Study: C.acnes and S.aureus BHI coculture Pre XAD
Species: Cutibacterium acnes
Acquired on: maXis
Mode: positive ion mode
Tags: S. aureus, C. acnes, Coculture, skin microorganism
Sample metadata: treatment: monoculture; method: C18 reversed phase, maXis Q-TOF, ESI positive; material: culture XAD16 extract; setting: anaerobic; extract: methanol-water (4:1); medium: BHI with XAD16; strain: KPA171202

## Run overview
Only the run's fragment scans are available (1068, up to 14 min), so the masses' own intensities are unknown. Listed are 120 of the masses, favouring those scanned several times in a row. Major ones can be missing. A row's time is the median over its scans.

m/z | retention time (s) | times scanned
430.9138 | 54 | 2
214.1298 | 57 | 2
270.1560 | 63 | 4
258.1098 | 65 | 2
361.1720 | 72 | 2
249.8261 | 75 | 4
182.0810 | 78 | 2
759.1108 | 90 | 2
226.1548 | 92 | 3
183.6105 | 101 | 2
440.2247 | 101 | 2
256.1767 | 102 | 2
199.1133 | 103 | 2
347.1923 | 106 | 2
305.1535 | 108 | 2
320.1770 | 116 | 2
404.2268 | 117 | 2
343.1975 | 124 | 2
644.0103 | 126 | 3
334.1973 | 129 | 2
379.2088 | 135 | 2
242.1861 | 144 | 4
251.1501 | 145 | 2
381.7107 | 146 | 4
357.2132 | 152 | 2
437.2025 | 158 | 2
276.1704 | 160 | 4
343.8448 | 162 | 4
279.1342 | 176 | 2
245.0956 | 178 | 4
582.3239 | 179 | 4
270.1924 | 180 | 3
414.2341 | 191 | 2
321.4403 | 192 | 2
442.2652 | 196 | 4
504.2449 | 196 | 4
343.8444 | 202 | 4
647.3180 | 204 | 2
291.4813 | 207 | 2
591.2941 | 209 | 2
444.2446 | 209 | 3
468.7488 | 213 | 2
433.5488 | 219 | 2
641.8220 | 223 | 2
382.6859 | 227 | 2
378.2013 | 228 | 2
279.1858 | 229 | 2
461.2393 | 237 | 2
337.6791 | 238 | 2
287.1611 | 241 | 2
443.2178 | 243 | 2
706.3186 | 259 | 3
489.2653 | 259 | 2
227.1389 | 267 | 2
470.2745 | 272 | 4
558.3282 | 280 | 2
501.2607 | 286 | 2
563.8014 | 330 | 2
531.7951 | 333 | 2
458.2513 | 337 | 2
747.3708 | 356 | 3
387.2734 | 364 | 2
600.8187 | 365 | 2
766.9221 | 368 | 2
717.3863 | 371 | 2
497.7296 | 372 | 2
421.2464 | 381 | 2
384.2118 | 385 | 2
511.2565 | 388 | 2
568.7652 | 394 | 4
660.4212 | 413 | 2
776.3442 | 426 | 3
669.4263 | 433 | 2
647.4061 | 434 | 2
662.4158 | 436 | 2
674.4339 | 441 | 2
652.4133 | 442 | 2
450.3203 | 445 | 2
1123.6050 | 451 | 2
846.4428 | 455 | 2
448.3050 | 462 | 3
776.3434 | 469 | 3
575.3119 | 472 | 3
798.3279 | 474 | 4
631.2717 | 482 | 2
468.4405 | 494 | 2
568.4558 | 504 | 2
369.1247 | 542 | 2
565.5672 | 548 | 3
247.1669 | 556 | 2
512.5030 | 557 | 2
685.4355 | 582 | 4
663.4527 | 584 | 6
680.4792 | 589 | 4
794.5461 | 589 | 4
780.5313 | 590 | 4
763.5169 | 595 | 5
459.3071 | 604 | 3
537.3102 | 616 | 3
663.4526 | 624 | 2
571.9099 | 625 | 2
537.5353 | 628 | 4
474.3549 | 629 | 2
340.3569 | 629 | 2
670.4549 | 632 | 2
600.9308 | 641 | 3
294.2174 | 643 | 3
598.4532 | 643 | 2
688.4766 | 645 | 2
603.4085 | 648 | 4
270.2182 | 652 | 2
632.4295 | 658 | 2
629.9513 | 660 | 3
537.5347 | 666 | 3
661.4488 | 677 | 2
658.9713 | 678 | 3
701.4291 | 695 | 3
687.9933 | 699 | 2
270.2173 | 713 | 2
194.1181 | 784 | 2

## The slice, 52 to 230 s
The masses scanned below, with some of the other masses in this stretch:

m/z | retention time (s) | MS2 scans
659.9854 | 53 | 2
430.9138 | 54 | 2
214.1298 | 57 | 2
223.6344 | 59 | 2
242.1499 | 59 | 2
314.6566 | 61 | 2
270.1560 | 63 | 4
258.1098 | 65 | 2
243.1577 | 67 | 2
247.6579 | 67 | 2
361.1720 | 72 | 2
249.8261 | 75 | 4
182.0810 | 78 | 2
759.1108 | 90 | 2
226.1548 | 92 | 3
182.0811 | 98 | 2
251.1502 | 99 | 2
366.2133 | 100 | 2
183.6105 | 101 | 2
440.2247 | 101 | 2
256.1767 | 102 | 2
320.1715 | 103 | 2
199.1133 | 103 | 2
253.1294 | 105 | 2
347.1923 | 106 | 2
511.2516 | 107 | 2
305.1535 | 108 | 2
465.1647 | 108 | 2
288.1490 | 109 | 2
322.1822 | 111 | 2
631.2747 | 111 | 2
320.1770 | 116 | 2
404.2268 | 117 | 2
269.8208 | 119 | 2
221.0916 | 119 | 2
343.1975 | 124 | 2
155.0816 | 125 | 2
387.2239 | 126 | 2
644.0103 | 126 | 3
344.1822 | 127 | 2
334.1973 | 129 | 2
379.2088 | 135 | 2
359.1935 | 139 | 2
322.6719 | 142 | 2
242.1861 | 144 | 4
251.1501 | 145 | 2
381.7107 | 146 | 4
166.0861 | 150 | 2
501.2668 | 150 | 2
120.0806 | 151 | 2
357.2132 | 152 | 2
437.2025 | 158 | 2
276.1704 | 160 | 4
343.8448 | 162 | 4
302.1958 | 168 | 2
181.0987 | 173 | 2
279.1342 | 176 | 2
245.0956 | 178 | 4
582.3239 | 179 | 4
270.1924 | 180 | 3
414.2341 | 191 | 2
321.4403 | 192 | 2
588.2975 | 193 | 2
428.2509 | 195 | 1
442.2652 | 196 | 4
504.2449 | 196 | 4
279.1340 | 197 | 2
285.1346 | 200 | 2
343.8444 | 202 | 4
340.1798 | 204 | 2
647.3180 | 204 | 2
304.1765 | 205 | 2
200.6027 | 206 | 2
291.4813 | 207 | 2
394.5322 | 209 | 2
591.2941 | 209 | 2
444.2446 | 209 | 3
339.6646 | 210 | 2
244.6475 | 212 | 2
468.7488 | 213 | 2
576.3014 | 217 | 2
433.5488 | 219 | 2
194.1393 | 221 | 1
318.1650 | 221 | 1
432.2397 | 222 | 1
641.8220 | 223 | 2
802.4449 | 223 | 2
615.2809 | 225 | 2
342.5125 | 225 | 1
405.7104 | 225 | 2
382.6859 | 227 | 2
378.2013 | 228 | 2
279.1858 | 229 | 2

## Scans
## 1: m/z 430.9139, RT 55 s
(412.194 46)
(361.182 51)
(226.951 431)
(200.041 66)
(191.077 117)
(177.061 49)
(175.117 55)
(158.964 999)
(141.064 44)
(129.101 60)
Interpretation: Likely salt cluster ion. Estimated probability 0.95.

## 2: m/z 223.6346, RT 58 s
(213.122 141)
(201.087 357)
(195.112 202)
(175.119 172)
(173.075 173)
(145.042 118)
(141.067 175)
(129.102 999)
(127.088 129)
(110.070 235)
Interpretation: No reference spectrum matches. No formula scored well.

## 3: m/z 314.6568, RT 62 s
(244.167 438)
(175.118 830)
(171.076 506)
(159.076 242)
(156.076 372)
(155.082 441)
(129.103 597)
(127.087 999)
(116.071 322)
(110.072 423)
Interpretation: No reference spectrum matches. No formula scored well.

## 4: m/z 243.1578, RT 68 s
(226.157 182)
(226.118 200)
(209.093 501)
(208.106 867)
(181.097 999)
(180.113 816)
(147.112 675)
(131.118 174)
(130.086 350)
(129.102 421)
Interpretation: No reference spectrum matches. No formula scored well.

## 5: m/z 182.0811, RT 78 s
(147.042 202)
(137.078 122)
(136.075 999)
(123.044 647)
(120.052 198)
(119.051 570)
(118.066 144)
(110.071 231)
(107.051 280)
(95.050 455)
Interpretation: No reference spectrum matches. No formula scored well. Mass differences fit CH2O2 + H2O to 118.066. By mass alone: 118.066 C8H8N+, 95.050 C6H7O+.

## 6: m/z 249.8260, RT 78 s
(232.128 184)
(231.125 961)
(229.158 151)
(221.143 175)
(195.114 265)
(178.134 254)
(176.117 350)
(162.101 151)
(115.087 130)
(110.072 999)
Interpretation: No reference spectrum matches. No formula scored well.

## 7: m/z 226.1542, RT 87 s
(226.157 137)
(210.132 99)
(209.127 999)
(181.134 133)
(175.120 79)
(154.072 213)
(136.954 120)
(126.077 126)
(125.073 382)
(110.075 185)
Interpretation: Best ion formula, uncertain: C11H20N3O2+. A better scan would help confirm this. Estimated probability 0.81.
Fragment ions:
- m/z 226.157 C11H20N3O2+ (precursor)
- m/z 209.127 C11H17N2O2+ (NH3 lost)
- m/z 181.134 C10H17N2O+ (CH3NO lost)

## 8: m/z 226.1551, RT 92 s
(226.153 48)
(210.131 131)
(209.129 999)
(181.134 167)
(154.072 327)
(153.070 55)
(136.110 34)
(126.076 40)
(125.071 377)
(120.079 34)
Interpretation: Best ion formula, uncertain: C11H20N3O2+. A better scan would help confirm this. Estimated probability 0.82.
Fragment ions:
- m/z 226.153 C11H20N3O2+ (precursor)
- m/z 209.129 C11H17N2O2+ (NH3 lost)
- m/z 181.134 C10H17N2O+ (CH3NO lost)
- m/z 125.071 C6H9N2O+

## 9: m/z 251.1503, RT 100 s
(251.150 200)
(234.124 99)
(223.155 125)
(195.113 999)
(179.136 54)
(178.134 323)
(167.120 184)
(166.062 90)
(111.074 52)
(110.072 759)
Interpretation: Likely formula C12H18N4O2 ([M+H]+, ion C12H19N4O2+). Estimated probability 0.86. Likely class: Carboxylic acids and derivatives.
Possible structures for C12H18N4O2 [M+H]+ (probability):
- Cyclo(histidyl-leucyl), CC(C)CC1NC(=O)C(Cc2cnc[nH]2)NC1=O, p=37%
- other, p=63%
Fragment ions:
- m/z 251.150 C12H19N4O2+ (precursor)
- m/z 234.124 C12H16N3O2+ (NH3 lost)
- m/z 223.155 C11H19N4O+ (CO lost)
- m/z 195.113 C10H15N2O2+ (C2H4N2 lost)
- m/z 178.134 C10H16N3+ (C2H3NO2 lost)
- m/z 166.062 C7H8N3O2+ (C5H11N lost)
- m/z 110.072 C5H8N3+

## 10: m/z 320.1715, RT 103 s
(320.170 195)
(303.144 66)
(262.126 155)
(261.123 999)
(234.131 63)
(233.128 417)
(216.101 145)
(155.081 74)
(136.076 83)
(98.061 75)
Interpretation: Tentatively N=C(N)NCCCC1NC(=O)C(Cc2ccc(O)cc2)NC1=O or a related isomer (C15H21N5O3, [M+H]+). Estimated probability 0.67.
Fragment ions:
- m/z 320.170 C15H22N5O3+ (precursor)
- m/z 303.144 C15H19N4O3+ (NH3 lost)
- m/z 261.123 C14H17N2O3+ (CH5N3 lost)
- m/z 233.128 C13H17N2O2+ (C2H5N3O lost)
- m/z 216.101 C13H14NO2+
- m/z 155.081 C7H11N2O2+
- m/z 136.076 C8H10NO+
- m/z 98.061 C5H8NO+

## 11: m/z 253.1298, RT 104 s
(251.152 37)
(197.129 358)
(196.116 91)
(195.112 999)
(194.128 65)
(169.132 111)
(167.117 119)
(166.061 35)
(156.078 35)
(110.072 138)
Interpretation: Tentatively Pro-His, O=C(O)C(Cc1cnc[nH]1)NC(=O)C1CCCN1 or a related isomer (C11H16N4O3, [M+H]+). Estimated probability 0.51. Likely class: Carboxylic acids and derivatives.
Possible structures for C11H16N4O3 [M+H]+ (probability):
- Pro-His, O=C(O)C(Cc1cnc[nH]1)NC(=O)C1CCCN1, p=39%
- Histidylproline, NC(Cc1c[nH]cn1)C(=O)N1CCCC1C(=O)O, p=6%
- other, p=55%
Fragment ions:
- m/z 197.129 C10H17N2O2+ (CN2O lost)
- m/z 195.112 C10H15N2O2+ (CH2N2O lost)
- m/z 194.128 C10H16N3O+ (CHNO2 lost)
- m/z 167.117 C9H15N2O+ (C2H2N2O2 lost)
- m/z 110.072 C5H8N3+

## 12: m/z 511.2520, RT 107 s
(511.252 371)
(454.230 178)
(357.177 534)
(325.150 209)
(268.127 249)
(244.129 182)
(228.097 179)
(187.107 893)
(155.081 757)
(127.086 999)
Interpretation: Tentatively CC(NC(=O)C1CCCN1C(=O)CNC(=O)C1CC(O)CN1C(=O)C1CCCN1C(=O)CN)C(=O)O or a related isomer (C22H34N6O8, [M+H]+). Estimated probability 0.57.
Fragment ions:
- m/z 511.252 C22H35N6O8+ (precursor)
- m/z 454.230 C20H32N5O7+ (C2H3NO lost)
- m/z 357.177 C15H25N4O6+
- m/z 268.127 C7H18N5O6+
- m/z 244.129 C10H18N3O4+
- m/z 228.097 C9H14N3O4+
- m/z 187.107 C8H15N2O3+
- m/z 155.081 C7H11N2O2+
- m/z 127.086 C6H11N2O+

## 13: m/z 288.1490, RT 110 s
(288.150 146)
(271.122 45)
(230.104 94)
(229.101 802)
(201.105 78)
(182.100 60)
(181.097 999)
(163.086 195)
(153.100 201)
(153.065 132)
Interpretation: Likely formula C11H21N5O2S ([M+H]+, ion C11H22N5O2S+). Estimated probability 0.90.
Possible structures for C11H21N5O2S [M+H]+ (probability):
- CSCCC1NC(=O)C(CCCNC(=N)N)NC1=O (in silico), p=20%
- other, p=80%
Fragment ions:
- m/z 288.150 C11H22N5O2S+ (precursor)
- m/z 271.122 C11H19N4O2S+ (NH3 lost)
- m/z 229.101 C10H17N2O2S+ (CH5N3 lost)
- m/z 201.105 C9H17N2OS+ (C2H5N3O lost)
- m/z 181.097 C9H13N2O2+
- m/z 163.086 C9H11N2O+
- m/z 153.100 C6H11N5+•
- m/z 153.065 C7H9N2O2+

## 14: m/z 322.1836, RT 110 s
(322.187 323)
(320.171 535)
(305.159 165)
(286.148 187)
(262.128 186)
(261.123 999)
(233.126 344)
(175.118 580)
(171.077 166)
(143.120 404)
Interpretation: Best ion formula, uncertain: C15H24N5O3+. Estimated probability 0.64.
Fragment ions:
- m/z 322.187 C15H24N5O3+ (precursor)
- m/z 261.123 C14H17N2O3+ (CH7N3 lost)
- m/z 233.126 C11H15N5O+•
- m/z 175.118 C6H15N4O2+
- m/z 171.077 C7H11N2O3+

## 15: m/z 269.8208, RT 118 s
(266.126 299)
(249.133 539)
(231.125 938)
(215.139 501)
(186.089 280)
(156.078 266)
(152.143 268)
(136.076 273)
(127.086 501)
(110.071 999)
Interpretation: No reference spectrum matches. No formula scored well.

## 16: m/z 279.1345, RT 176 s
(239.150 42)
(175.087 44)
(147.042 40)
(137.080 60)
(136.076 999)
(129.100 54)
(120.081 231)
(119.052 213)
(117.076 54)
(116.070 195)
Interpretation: Tentatively tyrosyl-proline, NC(Cc1ccc(O)cc1)C(=O)N1CCCC1C(=O)O or a related isomer (C14H18N2O4, [M+H]+). Estimated probability 0.50. Likely class: Carboxylic acids and derivatives.
Fragment ions:
- m/z 175.087 C10H11N2O+
- m/z 136.076 C8H10NO+
- m/z 120.081 C8H10N+
- m/z 116.070 C5H10NO2+

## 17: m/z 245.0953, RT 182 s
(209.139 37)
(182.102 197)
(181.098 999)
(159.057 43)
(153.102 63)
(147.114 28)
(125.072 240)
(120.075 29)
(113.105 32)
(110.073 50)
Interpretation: Tentatively Cyclo(L-Pro-OMet), C[S+]([O-])CCC1NC(=O)C2CCCN2C1=O or a related isomer (C10H16N2O3S, [M+H]+). Estimated probability 0.60. Likely class: Carboxylic acids and derivatives.
Fragment ions:
- m/z 181.098 C9H13N2O2+ (CH4OS lost)
- m/z 159.057 C9H7N2O+
- m/z 153.102 C8H13N2O+ (C2H4O2S lost)
- m/z 125.072 C6H9N2O+

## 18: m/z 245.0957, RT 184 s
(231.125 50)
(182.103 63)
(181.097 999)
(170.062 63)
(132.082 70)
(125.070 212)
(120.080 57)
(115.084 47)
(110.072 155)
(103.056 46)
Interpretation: Tentatively Cyclo(L-Pro-OMet), C[S+]([O-])CCC1NC(=O)C2CCCN2C1=O or a related isomer (C10H16N2O3S, [M+H]+). Estimated probability 0.56.
Fragment ions:
- m/z 181.097 C9H13N2O2+ (CH4OS lost)
- m/z 170.062 C8H12NOS+ (C2H5NO2 lost)
- m/z 132.082 C9H10N+
- m/z 125.070 C6H9N2O+
- m/z 120.080 C8H10N+

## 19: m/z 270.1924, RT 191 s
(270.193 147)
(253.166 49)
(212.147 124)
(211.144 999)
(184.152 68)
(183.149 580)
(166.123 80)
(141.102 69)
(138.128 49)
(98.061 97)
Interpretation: Tentatively cyclo(L-Leu-Arg), CC(C)CC1NC(=O)C(CCCNC(=N)N)NC1=O or a related isomer (C12H23N5O2, [M+H]+). Estimated probability 0.63. Likely class: Carboxylic acids and derivatives.
Fragment ions:
- m/z 270.193 C12H24N5O2+ (precursor)
- m/z 253.166 C12H21N4O2+ (NH3 lost)
- m/z 211.144 C11H19N2O2+ (CH5N3 lost)
- m/z 183.149 C10H19N2O+ (C2H5N3O lost)
- m/z 166.123 C10H16NO+
- m/z 141.102 C7H13N2O+
- m/z 138.128 C9H16N+
- m/z 98.061 C5H8NO+

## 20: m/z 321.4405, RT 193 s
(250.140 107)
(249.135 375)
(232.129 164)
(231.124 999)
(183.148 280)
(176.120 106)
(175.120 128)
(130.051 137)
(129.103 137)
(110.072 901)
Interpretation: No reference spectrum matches. No formula scored well.

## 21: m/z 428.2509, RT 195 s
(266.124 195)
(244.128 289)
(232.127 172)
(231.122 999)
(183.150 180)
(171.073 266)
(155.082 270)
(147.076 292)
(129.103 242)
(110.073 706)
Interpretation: Best ion formula, uncertain: C19H34N5O6+. This spectrum alone may not be enough to confirm it. Estimated probability 0.59.
Fragment ions:
- m/z 266.124 C11H16N5O3+
- m/z 244.128 C10H18N3O4+
- m/z 231.122 C11H19O5+
- m/z 183.150 C10H19N2O+
- m/z 155.082 C7H11N2O2+
- m/z 147.076 C5H11N2O3+
- m/z 129.103 C6H13N2O+

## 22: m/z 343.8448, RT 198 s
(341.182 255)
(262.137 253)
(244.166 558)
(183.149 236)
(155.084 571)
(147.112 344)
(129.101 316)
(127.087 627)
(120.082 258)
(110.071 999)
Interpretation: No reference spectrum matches. No formula scored well. By mass alone: 120.082 C8H10N+. Commonly read as 120.082 (phenylalanine immonium), though other structures fit.

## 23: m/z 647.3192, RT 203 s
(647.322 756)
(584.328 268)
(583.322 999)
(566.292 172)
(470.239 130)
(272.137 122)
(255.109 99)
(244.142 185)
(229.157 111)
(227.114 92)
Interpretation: Best ion formula, uncertain: C26H47N8O9S+. Estimated probability 0.87.
Fragment ions:
- m/z 647.322 C26H47N8O9S+ (precursor)
- m/z 584.328 C25H44N8O8+•
- m/z 566.292 C25H40N7O8+
- m/z 244.142 C9H18N5O3+
- m/z 229.157 C11H21N2O3+

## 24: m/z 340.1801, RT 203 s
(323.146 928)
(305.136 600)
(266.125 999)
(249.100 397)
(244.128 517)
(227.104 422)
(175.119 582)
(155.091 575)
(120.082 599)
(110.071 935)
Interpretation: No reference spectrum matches. No formula scored well. By mass alone: 120.082 C8H10N+. Commonly read as 120.082 (phenylalanine immonium), though other structures fit.

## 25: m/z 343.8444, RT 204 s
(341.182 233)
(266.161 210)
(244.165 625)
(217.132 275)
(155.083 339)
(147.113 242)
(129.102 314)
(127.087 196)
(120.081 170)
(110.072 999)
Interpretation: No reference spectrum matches. No formula scored well. By mass alone: 120.081 C8H10N+. Commonly read as 120.081 (phenylalanine immonium), though other structures fit.

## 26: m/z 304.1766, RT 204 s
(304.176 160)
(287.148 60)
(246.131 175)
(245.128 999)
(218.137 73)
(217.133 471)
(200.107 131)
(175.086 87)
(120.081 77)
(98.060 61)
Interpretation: [M+H]+ of C15H21N5O2; probably N=C(N)NCCCC1NC(=O)C(Cc2ccccc2)NC1=O or a near isomer. Estimated probability 0.75. Likely class: Carboxylic acids and derivatives.
Fragment ions:
- m/z 304.176 C15H22N5O2+ (precursor)
- m/z 245.128 C14H17N2O2+ (CH5N3 lost)
- m/z 217.133 C13H17N2O+ (C2H5N3O lost)
- m/z 200.107 C13H14NO+
- m/z 175.086 C10H11N2O+
- m/z 120.081 C8H10N+
- m/z 98.060 C5H8NO+

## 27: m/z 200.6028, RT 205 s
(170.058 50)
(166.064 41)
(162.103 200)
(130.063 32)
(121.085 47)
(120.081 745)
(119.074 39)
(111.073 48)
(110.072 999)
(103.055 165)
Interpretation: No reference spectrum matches. No formula scored well.

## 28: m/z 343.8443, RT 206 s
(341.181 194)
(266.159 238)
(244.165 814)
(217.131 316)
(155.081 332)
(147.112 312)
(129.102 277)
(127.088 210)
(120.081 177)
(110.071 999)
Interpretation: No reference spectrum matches. No formula scored well. By mass alone: 127.088 C6H11N2O+, 120.081 C8H10N+. Commonly read as 120.081 (phenylalanine immonium), though other structures fit.

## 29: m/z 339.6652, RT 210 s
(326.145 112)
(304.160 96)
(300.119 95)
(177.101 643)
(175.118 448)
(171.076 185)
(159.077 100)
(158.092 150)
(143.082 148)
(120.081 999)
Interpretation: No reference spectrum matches. No formula scored well. By mass alone: 120.081 C8H10N+. Commonly read as 120.081 (phenylalanine immonium), though other structures fit.

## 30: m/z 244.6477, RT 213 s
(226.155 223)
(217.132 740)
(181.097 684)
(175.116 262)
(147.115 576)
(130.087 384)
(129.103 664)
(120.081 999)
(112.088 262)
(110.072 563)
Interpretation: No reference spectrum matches. No formula scored well.

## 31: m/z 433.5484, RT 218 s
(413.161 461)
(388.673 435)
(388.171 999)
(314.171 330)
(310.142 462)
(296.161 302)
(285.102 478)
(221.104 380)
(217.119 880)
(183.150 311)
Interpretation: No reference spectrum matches. No formula scored well.

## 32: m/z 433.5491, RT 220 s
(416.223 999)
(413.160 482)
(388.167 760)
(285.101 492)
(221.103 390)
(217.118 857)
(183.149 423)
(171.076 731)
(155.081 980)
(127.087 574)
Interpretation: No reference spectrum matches. No formula scored well.

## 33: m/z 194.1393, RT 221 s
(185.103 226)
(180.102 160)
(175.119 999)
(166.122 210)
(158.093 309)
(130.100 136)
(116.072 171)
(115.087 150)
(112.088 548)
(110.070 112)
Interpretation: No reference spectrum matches. Ranked ion formulas (unconfirmed): C8H20NO4+, score 0.25. By mass alone: 115.087 C5H11N2O+.

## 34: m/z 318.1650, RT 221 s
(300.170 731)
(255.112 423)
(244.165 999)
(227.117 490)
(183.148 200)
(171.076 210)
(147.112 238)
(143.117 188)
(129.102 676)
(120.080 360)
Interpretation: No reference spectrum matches. No formula scored well. Mass differences fit C2H2O3 to 244.165. By mass alone: 147.112 C6H15N2O2+.

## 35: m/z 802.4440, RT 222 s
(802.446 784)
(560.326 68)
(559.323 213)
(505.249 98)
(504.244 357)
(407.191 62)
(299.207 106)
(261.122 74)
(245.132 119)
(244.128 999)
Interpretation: Tentatively CC(NC(=O)C(N)CCCCN)C(=O)NC(C(=O)N1CCCC1C(=O)NC(Cc1ccc(O)cc1)C(=O)N1CCCC1C(=O)NC(CCC(N)=O)C(=O)O)C(C)C or a related isomer (C38H59N9O10, [M+H]+). Estimated probability 0.52. Likely class: Carboxylic acids and derivatives.

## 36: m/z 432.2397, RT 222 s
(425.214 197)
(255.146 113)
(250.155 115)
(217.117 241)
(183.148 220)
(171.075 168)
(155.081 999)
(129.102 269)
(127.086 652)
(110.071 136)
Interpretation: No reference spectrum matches. No formula scored well.

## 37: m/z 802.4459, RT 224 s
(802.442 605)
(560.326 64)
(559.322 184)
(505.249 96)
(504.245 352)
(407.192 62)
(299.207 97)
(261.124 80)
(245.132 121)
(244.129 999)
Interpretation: Tentatively CC(NC(=O)C(N)CCCCN)C(=O)NC(C(=O)N1CCCC1C(=O)NC(Cc1ccc(O)cc1)C(=O)N1CCCC1C(=O)NC(CCC(N)=O)C(=O)O)C(C)C or a related isomer (C38H59N9O10, [M+H]+). Estimated probability 0.52. Likely class: Carboxylic acids and derivatives.
Fragment ions:
- m/z 802.442 C38H60N9O10+ (precursor)
- m/z 299.207 C14H27N4O3+
- m/z 261.124 C14H17N2O3+

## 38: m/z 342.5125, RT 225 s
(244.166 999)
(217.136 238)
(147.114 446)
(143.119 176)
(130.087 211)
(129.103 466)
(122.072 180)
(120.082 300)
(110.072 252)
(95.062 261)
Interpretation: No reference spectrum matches. No formula scored well. By mass alone: 120.082 C8H10N+, 95.062 C5H7N2+. Commonly read as 120.082 (phenylalanine immonium), though other structures fit.

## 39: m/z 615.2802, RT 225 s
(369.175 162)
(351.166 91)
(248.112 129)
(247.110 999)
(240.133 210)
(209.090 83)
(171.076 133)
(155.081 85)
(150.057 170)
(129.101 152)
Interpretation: Likely formula C26H42N6O9S ([M+H]+, ion C26H43N6O9S+). Estimated probability 0.90. Likely class: Polypeptides. A better scan would help confirm this.
Possible structures for C26H42N6O9S [M+H]+ (probability):
- CSCCC(NC(=O)C1CCCN1C(=O)C(CCC(=O)O)NC(=O)C(CCCCN)NC(=O)C1CCC(=O)N1)C(=O)O (in silico), p=19%
- other, p=81%
Fragment ions:
- m/z 171.076 C7H11N2O3+
- m/z 155.081 C7H11N2O2+

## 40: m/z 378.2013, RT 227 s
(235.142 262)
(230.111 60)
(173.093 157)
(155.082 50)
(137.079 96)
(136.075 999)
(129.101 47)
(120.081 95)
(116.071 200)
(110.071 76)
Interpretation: [M+H]+ of C19H27N3O5; probably Tyr-Val-Pro, CC(C)C(NC(=O)C(N)Cc1ccc(O)cc1)C(=O)N1CCCC1C(=O)O or a near isomer. Estimated probability 0.76. Likely class: Carboxylic acids and derivatives.
Fragment ions:
- m/z 173.093 C7H13N2O3+
- m/z 155.082 C7H11N2O2+
- m/z 136.075 C8H10NO+
- m/z 129.101 C6H13N2O+
- m/z 120.081 C8H10N+
- m/z 116.071 C5H10NO2+
- m/z 110.071 C5H8N3+

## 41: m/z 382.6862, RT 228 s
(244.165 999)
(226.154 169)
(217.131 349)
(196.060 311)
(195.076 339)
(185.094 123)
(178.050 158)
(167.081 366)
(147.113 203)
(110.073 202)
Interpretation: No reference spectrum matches. No formula scored well. By mass alone: 147.113 C6H15N2O2+.

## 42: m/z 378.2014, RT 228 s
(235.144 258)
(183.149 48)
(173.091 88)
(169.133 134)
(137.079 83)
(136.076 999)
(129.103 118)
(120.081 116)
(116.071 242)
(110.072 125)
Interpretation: [M+H]+ of C19H27N3O5; probably Tyr-Val-Pro, CC(C)C(NC(=O)C(N)Cc1ccc(O)cc1)C(=O)N1CCCC1C(=O)O or a near isomer. Estimated probability 0.74. Likely class: Carboxylic acids and derivatives.
Fragment ions:
- m/z 235.144 C13H19N2O2+
- m/z 183.149 C10H19N2O+
- m/z 173.091 C7H13N2O3+
- m/z 169.133 C9H17N2O+
- m/z 136.076 C8H10NO+
- m/z 129.103 C6H13N2O+
- m/z 120.081 C8H10N+
- m/z 116.071 C5H10NO2+
- m/z 110.072 C5H8N3+

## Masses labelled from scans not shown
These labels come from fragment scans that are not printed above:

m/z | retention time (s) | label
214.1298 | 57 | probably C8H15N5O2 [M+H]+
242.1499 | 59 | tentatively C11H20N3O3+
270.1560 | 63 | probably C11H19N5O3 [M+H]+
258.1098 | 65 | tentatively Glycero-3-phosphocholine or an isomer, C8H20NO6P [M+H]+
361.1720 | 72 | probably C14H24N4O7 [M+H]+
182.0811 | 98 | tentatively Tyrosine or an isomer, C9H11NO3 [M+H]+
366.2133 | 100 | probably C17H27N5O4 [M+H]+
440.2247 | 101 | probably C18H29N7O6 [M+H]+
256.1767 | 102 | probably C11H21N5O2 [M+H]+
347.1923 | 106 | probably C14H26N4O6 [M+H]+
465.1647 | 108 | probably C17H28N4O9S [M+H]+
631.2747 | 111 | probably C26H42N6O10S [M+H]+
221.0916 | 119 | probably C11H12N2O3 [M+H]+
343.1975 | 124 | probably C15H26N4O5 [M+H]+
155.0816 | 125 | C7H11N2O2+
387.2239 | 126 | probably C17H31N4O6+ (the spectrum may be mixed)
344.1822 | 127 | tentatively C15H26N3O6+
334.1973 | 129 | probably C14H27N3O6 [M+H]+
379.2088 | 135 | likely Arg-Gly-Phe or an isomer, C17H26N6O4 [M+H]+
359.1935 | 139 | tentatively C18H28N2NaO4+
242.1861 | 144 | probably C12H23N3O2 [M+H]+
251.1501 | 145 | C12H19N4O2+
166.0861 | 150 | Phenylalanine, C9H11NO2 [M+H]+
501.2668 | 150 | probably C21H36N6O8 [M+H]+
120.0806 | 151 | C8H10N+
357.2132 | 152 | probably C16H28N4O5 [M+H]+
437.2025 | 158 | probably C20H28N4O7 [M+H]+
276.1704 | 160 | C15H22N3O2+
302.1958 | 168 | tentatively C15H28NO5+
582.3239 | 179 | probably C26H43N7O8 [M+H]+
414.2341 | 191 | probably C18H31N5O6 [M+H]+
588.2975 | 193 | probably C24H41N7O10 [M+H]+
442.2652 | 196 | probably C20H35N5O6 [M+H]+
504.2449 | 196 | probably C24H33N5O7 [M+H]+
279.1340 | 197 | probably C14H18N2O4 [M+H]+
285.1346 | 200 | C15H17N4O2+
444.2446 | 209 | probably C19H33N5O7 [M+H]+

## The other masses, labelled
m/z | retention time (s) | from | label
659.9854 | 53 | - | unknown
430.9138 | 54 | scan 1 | probably a salt cluster ion
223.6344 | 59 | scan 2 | unknown
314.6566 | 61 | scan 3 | unknown
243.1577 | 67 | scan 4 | unknown
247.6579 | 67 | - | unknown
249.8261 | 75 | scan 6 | unknown
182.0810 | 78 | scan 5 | unknown
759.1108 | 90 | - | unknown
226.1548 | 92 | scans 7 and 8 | tentatively C11H20N3O2+
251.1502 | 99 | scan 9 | probably C12H18N4O2 [M+H]+
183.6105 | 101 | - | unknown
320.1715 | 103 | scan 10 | tentatively N=C(N)NCCCC1NC(=O)C(Cc2ccc(O)cc2)NC1=O or an isomer, C15H21N5O3 [M+H]+
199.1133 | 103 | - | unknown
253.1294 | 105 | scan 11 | tentatively Pro-His or an isomer, C11H16N4O3 [M+H]+
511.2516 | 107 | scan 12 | tentatively CC(NC(=O)C1CCCN1C(=O)CNC(=O)C1CC(O)CN1C(=O)C1CCCN1C(=O)CN)C(=O)O or an isomer, C22H34N6O8 [M+H]+
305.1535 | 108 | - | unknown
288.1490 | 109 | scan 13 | probably C11H21N5O2S [M+H]+
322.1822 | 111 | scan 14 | tentatively C15H24N5O3+
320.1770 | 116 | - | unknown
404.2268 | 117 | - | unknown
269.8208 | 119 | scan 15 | unknown
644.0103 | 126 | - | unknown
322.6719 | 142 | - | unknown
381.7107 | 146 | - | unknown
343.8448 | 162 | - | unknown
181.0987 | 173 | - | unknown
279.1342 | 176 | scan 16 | tentatively tyrosyl-proline or an isomer, C14H18N2O4 [M+H]+
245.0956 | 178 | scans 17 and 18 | tentatively Cyclo(L-Pro-OMet) or an isomer, C10H16N2O3S [M+H]+
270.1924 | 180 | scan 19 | tentatively cyclo(L-Leu-Arg) or an isomer, C12H23N5O2 [M+H]+
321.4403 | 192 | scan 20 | unknown
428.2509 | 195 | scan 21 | tentatively C19H34N5O6+
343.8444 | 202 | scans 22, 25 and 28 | unknown
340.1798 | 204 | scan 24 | unknown
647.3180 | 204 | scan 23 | tentatively C26H47N8O9S+
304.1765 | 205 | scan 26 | likely N=C(N)NCCCC1NC(=O)C(Cc2ccccc2)NC1=O or an isomer, C15H21N5O2 [M+H]+
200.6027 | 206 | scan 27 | unknown
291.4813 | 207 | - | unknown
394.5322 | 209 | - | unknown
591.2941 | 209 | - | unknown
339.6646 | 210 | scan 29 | unknown
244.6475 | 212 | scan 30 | unknown
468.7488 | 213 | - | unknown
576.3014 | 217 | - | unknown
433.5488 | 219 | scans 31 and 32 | unknown
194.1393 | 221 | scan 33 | unknown
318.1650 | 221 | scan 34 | unknown
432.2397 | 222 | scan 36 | unknown
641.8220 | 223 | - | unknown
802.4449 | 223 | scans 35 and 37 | tentatively CC(NC(=O)C(N)CCCCN)C(=O)NC(C(=O)N1CCCC1C(=O)NC(Cc1ccc(O)cc1)C(=O)N1CCCC1C(=O)NC(CCC(N)=O)C(=O)O)C(C)C or an isomer, C38H59N9O10 [M+H]+
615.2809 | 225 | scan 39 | probably C26H42N6O9S [M+H]+
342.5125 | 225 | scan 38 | unknown
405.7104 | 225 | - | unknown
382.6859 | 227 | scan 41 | unknown
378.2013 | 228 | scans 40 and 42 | likely Tyr-Val-Pro or an isomer, C19H27N3O5 [M+H]+
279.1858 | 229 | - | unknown